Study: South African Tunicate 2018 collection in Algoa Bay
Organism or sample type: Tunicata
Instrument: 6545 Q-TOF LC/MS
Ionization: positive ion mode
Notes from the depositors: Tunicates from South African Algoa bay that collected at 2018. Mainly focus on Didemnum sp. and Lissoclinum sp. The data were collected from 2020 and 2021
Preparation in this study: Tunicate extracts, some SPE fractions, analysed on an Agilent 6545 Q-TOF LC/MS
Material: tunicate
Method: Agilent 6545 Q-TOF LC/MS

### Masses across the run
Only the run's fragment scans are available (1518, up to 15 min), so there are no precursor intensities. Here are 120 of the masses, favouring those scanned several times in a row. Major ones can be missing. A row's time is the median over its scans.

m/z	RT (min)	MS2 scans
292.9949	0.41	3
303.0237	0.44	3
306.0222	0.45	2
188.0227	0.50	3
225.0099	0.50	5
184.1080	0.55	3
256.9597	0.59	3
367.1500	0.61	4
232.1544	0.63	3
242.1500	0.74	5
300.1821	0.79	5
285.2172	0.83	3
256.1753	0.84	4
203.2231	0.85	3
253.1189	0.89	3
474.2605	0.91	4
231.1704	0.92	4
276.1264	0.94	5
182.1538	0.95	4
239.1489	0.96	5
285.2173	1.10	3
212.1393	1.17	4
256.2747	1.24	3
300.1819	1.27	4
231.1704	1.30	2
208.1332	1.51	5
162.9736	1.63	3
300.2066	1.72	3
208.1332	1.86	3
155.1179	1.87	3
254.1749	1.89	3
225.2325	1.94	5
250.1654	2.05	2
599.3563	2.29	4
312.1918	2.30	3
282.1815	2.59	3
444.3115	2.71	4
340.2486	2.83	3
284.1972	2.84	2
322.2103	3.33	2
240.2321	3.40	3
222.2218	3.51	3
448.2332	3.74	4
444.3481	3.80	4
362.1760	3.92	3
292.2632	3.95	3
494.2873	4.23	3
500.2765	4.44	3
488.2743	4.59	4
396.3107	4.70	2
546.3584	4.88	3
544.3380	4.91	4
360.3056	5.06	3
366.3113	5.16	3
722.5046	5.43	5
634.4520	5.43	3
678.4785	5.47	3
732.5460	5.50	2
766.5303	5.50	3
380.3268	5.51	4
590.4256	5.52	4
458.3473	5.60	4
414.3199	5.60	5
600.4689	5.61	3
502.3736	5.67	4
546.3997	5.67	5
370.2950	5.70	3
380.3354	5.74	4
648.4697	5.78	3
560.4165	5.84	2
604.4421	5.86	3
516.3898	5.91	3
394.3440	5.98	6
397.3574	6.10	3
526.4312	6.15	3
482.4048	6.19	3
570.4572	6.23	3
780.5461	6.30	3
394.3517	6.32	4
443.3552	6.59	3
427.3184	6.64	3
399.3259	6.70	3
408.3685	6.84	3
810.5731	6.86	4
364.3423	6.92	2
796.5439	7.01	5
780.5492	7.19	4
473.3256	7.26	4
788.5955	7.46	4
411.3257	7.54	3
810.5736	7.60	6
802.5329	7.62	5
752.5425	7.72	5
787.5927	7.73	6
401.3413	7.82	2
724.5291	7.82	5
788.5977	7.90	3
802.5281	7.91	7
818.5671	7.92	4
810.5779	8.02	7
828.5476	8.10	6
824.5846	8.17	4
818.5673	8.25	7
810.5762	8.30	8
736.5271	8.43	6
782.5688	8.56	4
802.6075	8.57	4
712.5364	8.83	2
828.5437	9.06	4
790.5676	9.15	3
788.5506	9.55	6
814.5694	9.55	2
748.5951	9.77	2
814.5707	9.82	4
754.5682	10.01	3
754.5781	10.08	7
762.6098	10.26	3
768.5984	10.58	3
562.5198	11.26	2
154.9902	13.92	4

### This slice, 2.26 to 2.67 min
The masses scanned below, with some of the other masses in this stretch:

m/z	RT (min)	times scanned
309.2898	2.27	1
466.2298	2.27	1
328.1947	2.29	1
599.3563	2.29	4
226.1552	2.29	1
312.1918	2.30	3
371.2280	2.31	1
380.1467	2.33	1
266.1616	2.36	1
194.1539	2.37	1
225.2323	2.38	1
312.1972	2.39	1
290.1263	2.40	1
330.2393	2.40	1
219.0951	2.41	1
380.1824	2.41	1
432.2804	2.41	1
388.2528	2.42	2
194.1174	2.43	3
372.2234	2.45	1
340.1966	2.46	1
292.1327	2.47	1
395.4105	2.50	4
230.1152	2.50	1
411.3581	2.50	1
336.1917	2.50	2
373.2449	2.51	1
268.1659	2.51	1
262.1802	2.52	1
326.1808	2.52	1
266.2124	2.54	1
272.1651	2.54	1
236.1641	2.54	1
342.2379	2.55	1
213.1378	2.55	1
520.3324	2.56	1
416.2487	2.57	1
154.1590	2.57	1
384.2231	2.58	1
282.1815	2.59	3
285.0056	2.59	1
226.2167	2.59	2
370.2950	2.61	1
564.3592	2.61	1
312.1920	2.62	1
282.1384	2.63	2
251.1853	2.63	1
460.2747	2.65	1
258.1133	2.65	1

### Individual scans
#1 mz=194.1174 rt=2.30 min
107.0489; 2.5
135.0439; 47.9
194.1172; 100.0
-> Composition C11H16NO2+; not identified further.
Peak assignments: 107.0489 = C7H7O+ loss of C4H9NO | 135.0439 = C8H7O2+ loss of C3H9N | 194.1172 = C11H16NO2+ precursor

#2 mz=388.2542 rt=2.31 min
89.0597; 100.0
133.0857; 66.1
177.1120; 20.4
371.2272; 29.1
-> Octaethylene glycol, OCCOCCOCCOCCOCCOCCOCCOCCO; C16H34O9, [M+NH4]+. No standard was run. Likely class: Organooxygen compounds.
Chance of each structure for C16H34O9 [M+NH4]+: Octaethylene glycol, OCCOCCOCCOCCOCCOCCOCCOCCO: 92% | none of these: 8%
Peak assignments: 89.0597 = C4H9O2+ (piece *CCOCCO) | 133.0857 = C6H13O3+ (piece *CCOCCOCCO) | 177.1120 = C8H17O4+ (piece *CCOCCOCCOCCO) | 371.2272 = C16H35O9+ loss of NH3

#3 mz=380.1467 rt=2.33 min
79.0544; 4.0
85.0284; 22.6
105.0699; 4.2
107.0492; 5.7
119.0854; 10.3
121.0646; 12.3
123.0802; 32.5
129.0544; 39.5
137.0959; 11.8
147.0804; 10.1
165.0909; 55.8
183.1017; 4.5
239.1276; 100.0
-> Neutral losses: C2H8NO4P to 239.1276. Low-mass fragments fit 137.0959 C9H13O+, 129.0544 C6H9O3+, 123.0802 C8H11O+, 121.0646 C8H9O+, 119.0854 C9H11+, 107.0492 C7H7O+, 85.0284 C4H5O2+. Tentative formulas, best first: C20H23NNaO5+ 0.16. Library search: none.

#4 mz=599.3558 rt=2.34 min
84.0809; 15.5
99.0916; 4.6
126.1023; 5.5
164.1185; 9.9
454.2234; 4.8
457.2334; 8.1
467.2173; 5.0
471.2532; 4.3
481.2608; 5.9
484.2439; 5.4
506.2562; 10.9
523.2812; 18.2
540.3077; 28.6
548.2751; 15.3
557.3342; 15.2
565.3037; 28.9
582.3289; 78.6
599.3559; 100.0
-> Neutral losses: NH3 to 582.3289. Low-mass fragments fit 126.1023 C6H12N3+, 99.0916 C5H11N2+, 84.0809 C5H10N+. Possible markers: 84.0809 (lysine or pipecolate immonium). Tentative formulas, best first: C34H48N4NaO4+ 0.09. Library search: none.

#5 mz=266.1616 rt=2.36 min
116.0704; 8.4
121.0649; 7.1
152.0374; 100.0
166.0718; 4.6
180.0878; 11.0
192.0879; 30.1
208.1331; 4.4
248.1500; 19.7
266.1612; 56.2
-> Neutral losses: H2O to 248.1500. Low-mass fragments fit 116.0704 C5H10NO2+. Formula: undetermined. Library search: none.

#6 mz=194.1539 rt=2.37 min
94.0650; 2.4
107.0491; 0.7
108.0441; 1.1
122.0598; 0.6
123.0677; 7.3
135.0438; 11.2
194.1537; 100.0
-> Ion C12H20NO+, likely [M+H]+ of C12H19NO; structure open.

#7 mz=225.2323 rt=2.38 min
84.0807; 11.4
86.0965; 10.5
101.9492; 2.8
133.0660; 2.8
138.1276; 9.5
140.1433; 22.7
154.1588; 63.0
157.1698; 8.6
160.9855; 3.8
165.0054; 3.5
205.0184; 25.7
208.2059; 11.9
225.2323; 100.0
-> Ion C14H29N2+, likely [M+H]+ of C14H28N2; structure open.
Peak assignments: 84.0807 = C5H10N+ | 86.0965 = C5H12N+ | 138.1276 = C9H16N+ loss of C5H13N | 140.1433 = C9H18N+ loss of C5H11N | 154.1588 = C10H20N+ loss of C4H9N | 157.1698 = C9H21N2+ loss of C5H8 | 208.2059 = C14H26N+ loss of NH3 | 225.2323 = C14H29N2+ precursor

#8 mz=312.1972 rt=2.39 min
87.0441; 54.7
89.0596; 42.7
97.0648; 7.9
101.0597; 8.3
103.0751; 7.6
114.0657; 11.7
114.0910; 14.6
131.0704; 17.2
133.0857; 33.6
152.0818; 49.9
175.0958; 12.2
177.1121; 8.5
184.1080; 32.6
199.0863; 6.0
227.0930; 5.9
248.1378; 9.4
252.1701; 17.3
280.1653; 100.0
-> Low-mass fragments fit 101.0597 C5H9O2+, 97.0648 C6H9O+, 89.0596 C4H9O2+, 87.0441 C4H7O2+. Possible markers: 89.0596 (polyethylene glycol unit). Formula: undetermined. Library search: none.

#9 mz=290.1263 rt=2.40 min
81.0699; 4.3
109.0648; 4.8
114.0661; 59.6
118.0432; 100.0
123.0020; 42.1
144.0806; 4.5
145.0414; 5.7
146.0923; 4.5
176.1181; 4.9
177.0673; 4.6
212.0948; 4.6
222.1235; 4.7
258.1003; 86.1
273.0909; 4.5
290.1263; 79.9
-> Neutral losses: CH4O to 258.1003. Low-mass fragments fit 114.0661 C4H8N3O+. Formula: undetermined. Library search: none.

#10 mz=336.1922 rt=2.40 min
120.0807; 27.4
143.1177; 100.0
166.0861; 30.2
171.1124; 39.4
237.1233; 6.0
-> Ion C17H26N3O4+, likely [M+H]+ of C17H25N3O4; structure open.
Chance of each structure for C17H25N3O4 [M+H]+: Gly-Leu-Phe, CC(C)CC(NC(=O)CN)C(=O)NC(Cc1ccccc1)C(=O)O: 20% | Leu-Gly-Phe, CC(C)CC(N)C(=O)NCC(=O)NC(Cc1ccccc1)C(=O)O: 5% | Val-Ala-Phe, CC(NC(=O)C(N)C(C)C)C(=O)NC(Cc1ccccc1)C(=O)O: 4% | none of these: 71%
Peak assignments: 120.0807 = C8H10N+ | 143.1177 = C7H15N2O+ | 166.0861 = C9H12NO2+ | 171.1124 = C8H15N2O2+ | 237.1233 = C12H17N2O3+ loss of C5H9NO

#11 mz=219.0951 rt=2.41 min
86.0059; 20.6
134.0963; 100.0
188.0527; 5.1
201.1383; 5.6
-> [M+H]+ of C12H14N2S, probably N-methyl-2-phenyl-1-(1,3-thiazol-2-yl)ethanamine, CNC(Cc1ccccc1)c1nccs1. Likely class: Benzene and substituted derivatives.
Chance of each structure for C12H14N2S [M+H]+: N-methyl-2-phenyl-1-(1,3-thiazol-2-yl)ethanamine, CNC(Cc1ccccc1)c1nccs1: 77% | none of these: 23%
Peak assignments: 86.0059 = C3H4NS+ | 134.0963 = C9H12N+ (piece *C(Cc1ccccc1)NC) | 188.0527 = C11H10NS+ loss of CH5N

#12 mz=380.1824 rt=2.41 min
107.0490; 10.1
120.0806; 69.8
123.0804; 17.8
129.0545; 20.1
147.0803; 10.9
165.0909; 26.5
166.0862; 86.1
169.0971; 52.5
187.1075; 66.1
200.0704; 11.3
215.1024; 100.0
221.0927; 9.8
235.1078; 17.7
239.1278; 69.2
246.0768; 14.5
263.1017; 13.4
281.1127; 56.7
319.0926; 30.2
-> Ion C18H26N3O6+, likely [M+H]+ of C18H25N3O6; structure open.
Peak assignments: 107.0490 = C7H7O+ | 120.0806 = C8H10N+ | 123.0804 = C8H11O+ | 129.0545 = C6H9O3+ | 147.0803 = C10H11O+ | 165.0909 = C10H13O2+ | 166.0862 = C9H12NO2+ | 169.0971 = C8H13N2O2+ | 187.1075 = C8H15N2O3+ | 200.0704 = C12H10NO2+ | 215.1024 = C9H15N2O4+ | 221.0927 = C11H13N2O3+ | 235.1078 = C12H15N2O3+ | 239.1278 = C13H19O4+ | 246.0768 = C13H12NO4+ | 263.1017 = C13H15N2O4+ | 281.1127 = C13H17N2O5+ loss of C5H9NO

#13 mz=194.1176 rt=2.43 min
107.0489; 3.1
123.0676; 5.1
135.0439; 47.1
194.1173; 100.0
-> Composition C11H16NO2+; not identified further.
Peak assignments: 107.0489 = C7H7O+ loss of C4H9NO | 123.0676 = C7H9NO+• | 135.0439 = C8H7O2+ loss of C3H9N | 194.1173 = C11H16NO2+ precursor

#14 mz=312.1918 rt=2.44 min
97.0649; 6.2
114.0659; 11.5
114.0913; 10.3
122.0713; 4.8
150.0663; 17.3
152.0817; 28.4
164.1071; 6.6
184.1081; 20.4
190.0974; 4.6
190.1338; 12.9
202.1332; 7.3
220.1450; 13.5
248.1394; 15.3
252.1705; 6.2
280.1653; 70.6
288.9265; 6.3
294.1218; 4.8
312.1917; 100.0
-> Ion C15H26N3O4+, likely [M+H]+ of C15H25N3O4; structure open.
Peak assignments: 97.0649 = C6H9O+ | 114.0659 = C4H8N3O+ | 114.0913 = C6H12NO+ | 122.0713 = C6H8N3+ | 150.0663 = C7H8N3O+ | 152.0817 = C7H10N3O+ | 164.1071 = C10H14NO+ | 184.1081 = C8H14N3O2+ | 190.1338 = C11H16N3+ | 202.1332 = C12H16N3+ | 220.1450 = C12H18N3O+ loss of C3H8O3 | 248.1394 = C13H18N3O2+ | 252.1705 = C13H22N3O2+ loss of C2H4O2 | 280.1653 = C14H22N3O3+ loss of CH4O | 312.1917 = C15H26N3O4+ precursor

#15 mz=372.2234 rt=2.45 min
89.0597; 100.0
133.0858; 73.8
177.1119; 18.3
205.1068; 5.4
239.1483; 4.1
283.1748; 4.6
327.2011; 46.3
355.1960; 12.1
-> Ion C15H34NO9+, likely [M+NH4]+ of C15H30O9; structure open.
Chance of each structure for C15H30O9 [M+NH4]+: O=C(O)CCOCCOCCOCCOCCOCCOCCO: 43% | COC(=O)COCCOCCOCCOCCOCCOCCO: 9% | none of these: 48%
Peak assignments: 89.0597 = C4H9O2+ | 133.0858 = C6H13O3+ | 177.1119 = C8H17O4+ | 239.1483 = C10H23O6+ | 283.1748 = C12H27O7+ loss of C3H7NO2 | 327.2011 = C14H31O8+ loss of CH3NO | 355.1960 = C15H31O9+ loss of NH3

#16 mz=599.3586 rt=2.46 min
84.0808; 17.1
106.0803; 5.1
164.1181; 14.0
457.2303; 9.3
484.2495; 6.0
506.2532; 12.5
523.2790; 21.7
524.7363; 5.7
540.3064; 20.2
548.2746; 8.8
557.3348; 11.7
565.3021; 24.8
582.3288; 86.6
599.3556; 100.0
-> Low-mass fragments fit 164.1181 C9H14N3+, 84.0808 C5H10N+. Possible markers: 84.0808 (lysine or pipecolate immonium). Formula: undetermined. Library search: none.

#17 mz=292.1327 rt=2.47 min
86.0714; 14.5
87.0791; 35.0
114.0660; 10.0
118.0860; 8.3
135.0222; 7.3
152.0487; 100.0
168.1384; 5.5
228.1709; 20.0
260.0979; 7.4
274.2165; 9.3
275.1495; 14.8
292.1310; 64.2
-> Low-mass fragments fit 168.1384 C10H18NO+, 118.0860 C5H12NO2+, 114.0660 C4H8N3O+. Tentative formulas, best first: C11H22N3O4S+ 0.23. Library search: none.

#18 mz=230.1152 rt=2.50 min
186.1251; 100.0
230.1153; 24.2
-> Ion C12H17NNaO2+, likely [M+Na]+ of C12H17NO2; structure open.
Peak assignments: 186.1251 = C11H17NNa+ loss of CO2 | 230.1153 = C12H17NNaO2+ precursor

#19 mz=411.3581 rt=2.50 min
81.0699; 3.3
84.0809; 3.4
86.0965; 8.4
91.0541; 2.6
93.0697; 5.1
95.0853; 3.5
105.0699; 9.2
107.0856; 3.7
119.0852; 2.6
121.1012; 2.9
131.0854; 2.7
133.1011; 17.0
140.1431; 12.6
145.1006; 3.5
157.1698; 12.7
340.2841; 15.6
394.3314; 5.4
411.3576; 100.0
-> Best ion formula, uncertain: C24H47N2O3+.
Peak assignments: 81.0699 = C6H9+ | 84.0809 = C5H10N+ | 86.0965 = C5H12N+ | 91.0541 = C7H7+ | 93.0697 = C7H9+ | 95.0853 = C7H11+ | 105.0699 = C8H9+ | 107.0856 = C8H11+ | 119.0852 = C9H11+ | 121.1012 = C9H13+ | 131.0854 = C10H11+ | 133.1011 = C10H13+ | 140.1431 = C9H18N+ | 145.1006 = C11H13+ | 157.1698 = C9H21N2+ | 340.2841 = C20H38NO3+ loss of C4H9N | 394.3314 = C24H44NO3+ loss of NH3 | 411.3576 = C24H47N2O3+ precursor

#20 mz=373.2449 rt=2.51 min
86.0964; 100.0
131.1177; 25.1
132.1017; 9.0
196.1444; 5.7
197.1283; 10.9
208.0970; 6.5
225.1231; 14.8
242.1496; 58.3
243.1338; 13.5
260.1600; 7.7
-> [M+H]+ of C17H32N4O5; a weak lead is Gln-Leu-Ile, CCC(C)C(NC(=O)C(CC(C)C)NC(=O)C(N)CCC(N)=O)C(=O)O or something close to it.
Peak assignments: 86.0964 = C5H12N+ | 131.1177 = C6H15N2O+ | 132.1017 = C6H14NO2+ | 196.1444 = C10H18N3O+ | 197.1283 = C10H17N2O2+ | 225.1231 = C11H17N2O3+ | 242.1496 = C11H20N3O3+ | 243.1338 = C11H19N2O4+ | 260.1600 = C11H22N3O4+

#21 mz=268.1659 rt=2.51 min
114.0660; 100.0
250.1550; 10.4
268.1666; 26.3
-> Best ion formula, uncertain: C13H22N3O3+. Possibly formed in the source.
Peak assignments: 114.0660 = C4H8N3O+ | 250.1550 = C13H20N3O2+ loss of H2O | 268.1666 = C13H22N3O3+ precursor

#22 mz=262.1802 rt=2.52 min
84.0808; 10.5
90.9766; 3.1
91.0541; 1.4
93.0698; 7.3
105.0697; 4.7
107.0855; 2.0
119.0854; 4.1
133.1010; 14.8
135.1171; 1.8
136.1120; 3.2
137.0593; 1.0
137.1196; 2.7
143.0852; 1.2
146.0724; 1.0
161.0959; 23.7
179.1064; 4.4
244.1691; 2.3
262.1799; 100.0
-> Composition C16H24NO2+; not identified further.
Peak assignments: 84.0808 = C5H10N+ | 91.0541 = C7H7+ | 93.0698 = C7H9+ | 105.0697 = C8H9+ | 107.0855 = C8H11+ | 119.0854 = C9H11+ | 133.1010 = C10H13+ | 135.1171 = C10H15+ | 136.1120 = C9H14N+ | 137.0593 = C8H9O2+ | 143.0852 = C11H11+ | 161.0959 = C11H13O+ | 179.1064 = C11H15O2+ loss of C5H9N | 244.1691 = C16H22NO+ loss of H2O | 262.1799 = C16H24NO2+ precursor

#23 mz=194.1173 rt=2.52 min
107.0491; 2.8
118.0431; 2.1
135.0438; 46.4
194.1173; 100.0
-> Composition C11H16NO2+; not identified further.
Peak assignments: 107.0491 = C7H7O+ loss of C4H9NO | 135.0438 = C8H7O2+ loss of C3H9N | 194.1173 = C11H16NO2+ precursor

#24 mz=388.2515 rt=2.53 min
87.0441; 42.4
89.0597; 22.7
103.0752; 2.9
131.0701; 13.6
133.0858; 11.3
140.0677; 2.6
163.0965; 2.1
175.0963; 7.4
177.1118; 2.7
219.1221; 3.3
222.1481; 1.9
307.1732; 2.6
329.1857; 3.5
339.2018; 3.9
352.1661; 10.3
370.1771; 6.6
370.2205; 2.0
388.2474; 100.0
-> Tentative formulas, best first: C20H38NO4S+ 0.51. The first would be C20H37NO4S as [M+H]+. Under C20H38NO4S+: peaks explained: 307.1732 C18H27O2S+, 222.1481 C13H20NO2+, 175.0963 C8H15O4+, 163.0965 C7H15O4+, 131.0701 C6H11O3+, 103.0752 C5H11O2+, 87.0441 C4H7O2+. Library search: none.

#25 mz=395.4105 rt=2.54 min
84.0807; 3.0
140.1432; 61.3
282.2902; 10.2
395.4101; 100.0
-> [M+H]+ of C24H50N4, probably HALS: 61260-55-7, CC1(C)CC(NCCCCCCNC2CC(C)(C)NC(C)(C)C2)CC(C)(C)N1.
Chance of each structure for C24H50N4 [M+H]+: HALS: 61260-55-7, CC1(C)CC(NCCCCCCNC2CC(C)(C)NC(C)(C)C2)CC(C)(C)N1: 74% | CC1NC(C)(C)CC(NCCCCCCNC2CC(C)(C)NC(C)C2C)C1C: 5% | none of these: 21%
Peak assignments: 84.0807 = C5H10N+ tetrahydropyridinium (piperidine type) | 140.1432 = C9H18N+ (piece *C1CC(C)(C)NC(C)(C)C1) | 282.2902 = C17H36N3+ | 395.4101 = C24H51N4+ precursor

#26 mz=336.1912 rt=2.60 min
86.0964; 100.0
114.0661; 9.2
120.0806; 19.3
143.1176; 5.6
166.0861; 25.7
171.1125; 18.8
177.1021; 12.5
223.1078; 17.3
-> [M+H]+ of C17H25N3O4; a weak lead is Ile-Gly-Phe, CCC(C)C(N)C(=O)NCC(=O)NC(Cc1ccccc1)C(=O)O or something close to it. Likely class: Polypeptides.
Peak assignments: 86.0964 = C5H12N+ | 114.0661 = C4H8N3O+ | 120.0806 = C8H10N+ | 143.1176 = C7H15N2O+ | 166.0861 = C9H12NO2+ | 171.1125 = C8H15N2O2+ | 177.1021 = C10H13N2O+ | 223.1078 = C11H15N2O3+

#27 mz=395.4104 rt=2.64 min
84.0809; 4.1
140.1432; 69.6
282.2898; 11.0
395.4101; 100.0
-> [M+H]+ of C24H50N4, probably HALS: 61260-55-7, CC1(C)CC(NCCCCCCNC2CC(C)(C)NC(C)(C)C2)CC(C)(C)N1.
Chance of each structure for C24H50N4 [M+H]+: HALS: 61260-55-7, CC1(C)CC(NCCCCCCNC2CC(C)(C)NC(C)(C)C2)CC(C)(C)N1: 74% | CC1NC(C)(C)CC(NCCCCCCNC2CC(C)(C)NC(C)C2C)C1C: 5% | none of these: 21%
Peak assignments: 84.0809 = C5H10N+ tetrahydropyridinium (piperidine type) | 140.1432 = C9H18N+ (piece *C1CC(C)(C)NC(C)(C)C1) | 282.2898 = C17H36N3+ | 395.4101 = C24H51N4+ precursor

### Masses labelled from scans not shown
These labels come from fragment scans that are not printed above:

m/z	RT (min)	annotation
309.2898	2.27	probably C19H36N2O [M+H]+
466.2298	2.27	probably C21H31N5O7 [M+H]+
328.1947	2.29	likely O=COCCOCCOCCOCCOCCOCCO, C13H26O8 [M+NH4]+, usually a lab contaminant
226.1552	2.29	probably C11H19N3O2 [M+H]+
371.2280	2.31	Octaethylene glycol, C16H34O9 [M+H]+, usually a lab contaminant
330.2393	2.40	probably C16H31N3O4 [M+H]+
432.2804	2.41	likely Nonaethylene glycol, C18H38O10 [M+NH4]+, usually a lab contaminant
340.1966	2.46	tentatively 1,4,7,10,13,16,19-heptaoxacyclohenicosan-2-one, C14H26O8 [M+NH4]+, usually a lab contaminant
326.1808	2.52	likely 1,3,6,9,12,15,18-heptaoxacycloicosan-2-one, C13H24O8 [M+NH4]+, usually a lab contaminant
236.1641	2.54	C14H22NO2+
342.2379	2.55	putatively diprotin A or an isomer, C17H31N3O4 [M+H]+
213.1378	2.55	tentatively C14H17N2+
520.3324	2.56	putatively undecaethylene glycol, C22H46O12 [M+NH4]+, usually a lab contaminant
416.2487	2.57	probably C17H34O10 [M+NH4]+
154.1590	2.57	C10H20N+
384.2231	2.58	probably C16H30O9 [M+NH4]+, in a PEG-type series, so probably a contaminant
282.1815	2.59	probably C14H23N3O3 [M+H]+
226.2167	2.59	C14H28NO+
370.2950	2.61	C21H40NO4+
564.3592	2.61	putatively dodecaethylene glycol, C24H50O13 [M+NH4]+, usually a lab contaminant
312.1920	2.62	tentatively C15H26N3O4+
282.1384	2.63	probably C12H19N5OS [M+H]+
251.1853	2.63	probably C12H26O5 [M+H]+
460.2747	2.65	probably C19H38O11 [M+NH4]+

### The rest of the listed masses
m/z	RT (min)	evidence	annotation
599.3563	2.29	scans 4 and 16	not assigned
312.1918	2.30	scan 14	probably C15H25N3O4 [M+H]+
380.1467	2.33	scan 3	not assigned
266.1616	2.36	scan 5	not assigned
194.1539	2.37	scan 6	probably C12H19NO [M+H]+
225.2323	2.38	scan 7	probably C14H28N2 [M+H]+
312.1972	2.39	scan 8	not assigned
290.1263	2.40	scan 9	not assigned
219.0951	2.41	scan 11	likely N-methyl-2-phenyl-1-(1,3-thiazol-2-yl)ethanamine, C12H14N2S [M+H]+
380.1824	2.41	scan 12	probably C18H25N3O6 [M+H]+
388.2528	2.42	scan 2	Octaethylene glycol, C16H34O9 [M+NH4]+, usually a lab contaminant
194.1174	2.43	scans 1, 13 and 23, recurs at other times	C11H16NO2+ (perhaps background, or a peak's tail)
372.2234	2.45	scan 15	probably C15H30O9 [M+NH4]+
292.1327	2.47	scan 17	not assigned
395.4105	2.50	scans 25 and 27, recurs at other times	likely HALS: 61260-55-7, C24H50N4 [M+H]+, usually a lab contaminant (perhaps background, or a peak's tail)
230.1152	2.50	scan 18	probably C12H17NO2 [M+Na]+
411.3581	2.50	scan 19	tentatively C24H47N2O3+
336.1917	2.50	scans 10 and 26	tentatively Ile-Gly-Phe or an isomer, C17H25N3O4 [M+H]+
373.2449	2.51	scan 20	tentatively Gln-Leu-Ile or an isomer, C17H32N4O5 [M+H]+
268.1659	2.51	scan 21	tentatively C13H22N3O3+
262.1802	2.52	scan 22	C16H24NO2+
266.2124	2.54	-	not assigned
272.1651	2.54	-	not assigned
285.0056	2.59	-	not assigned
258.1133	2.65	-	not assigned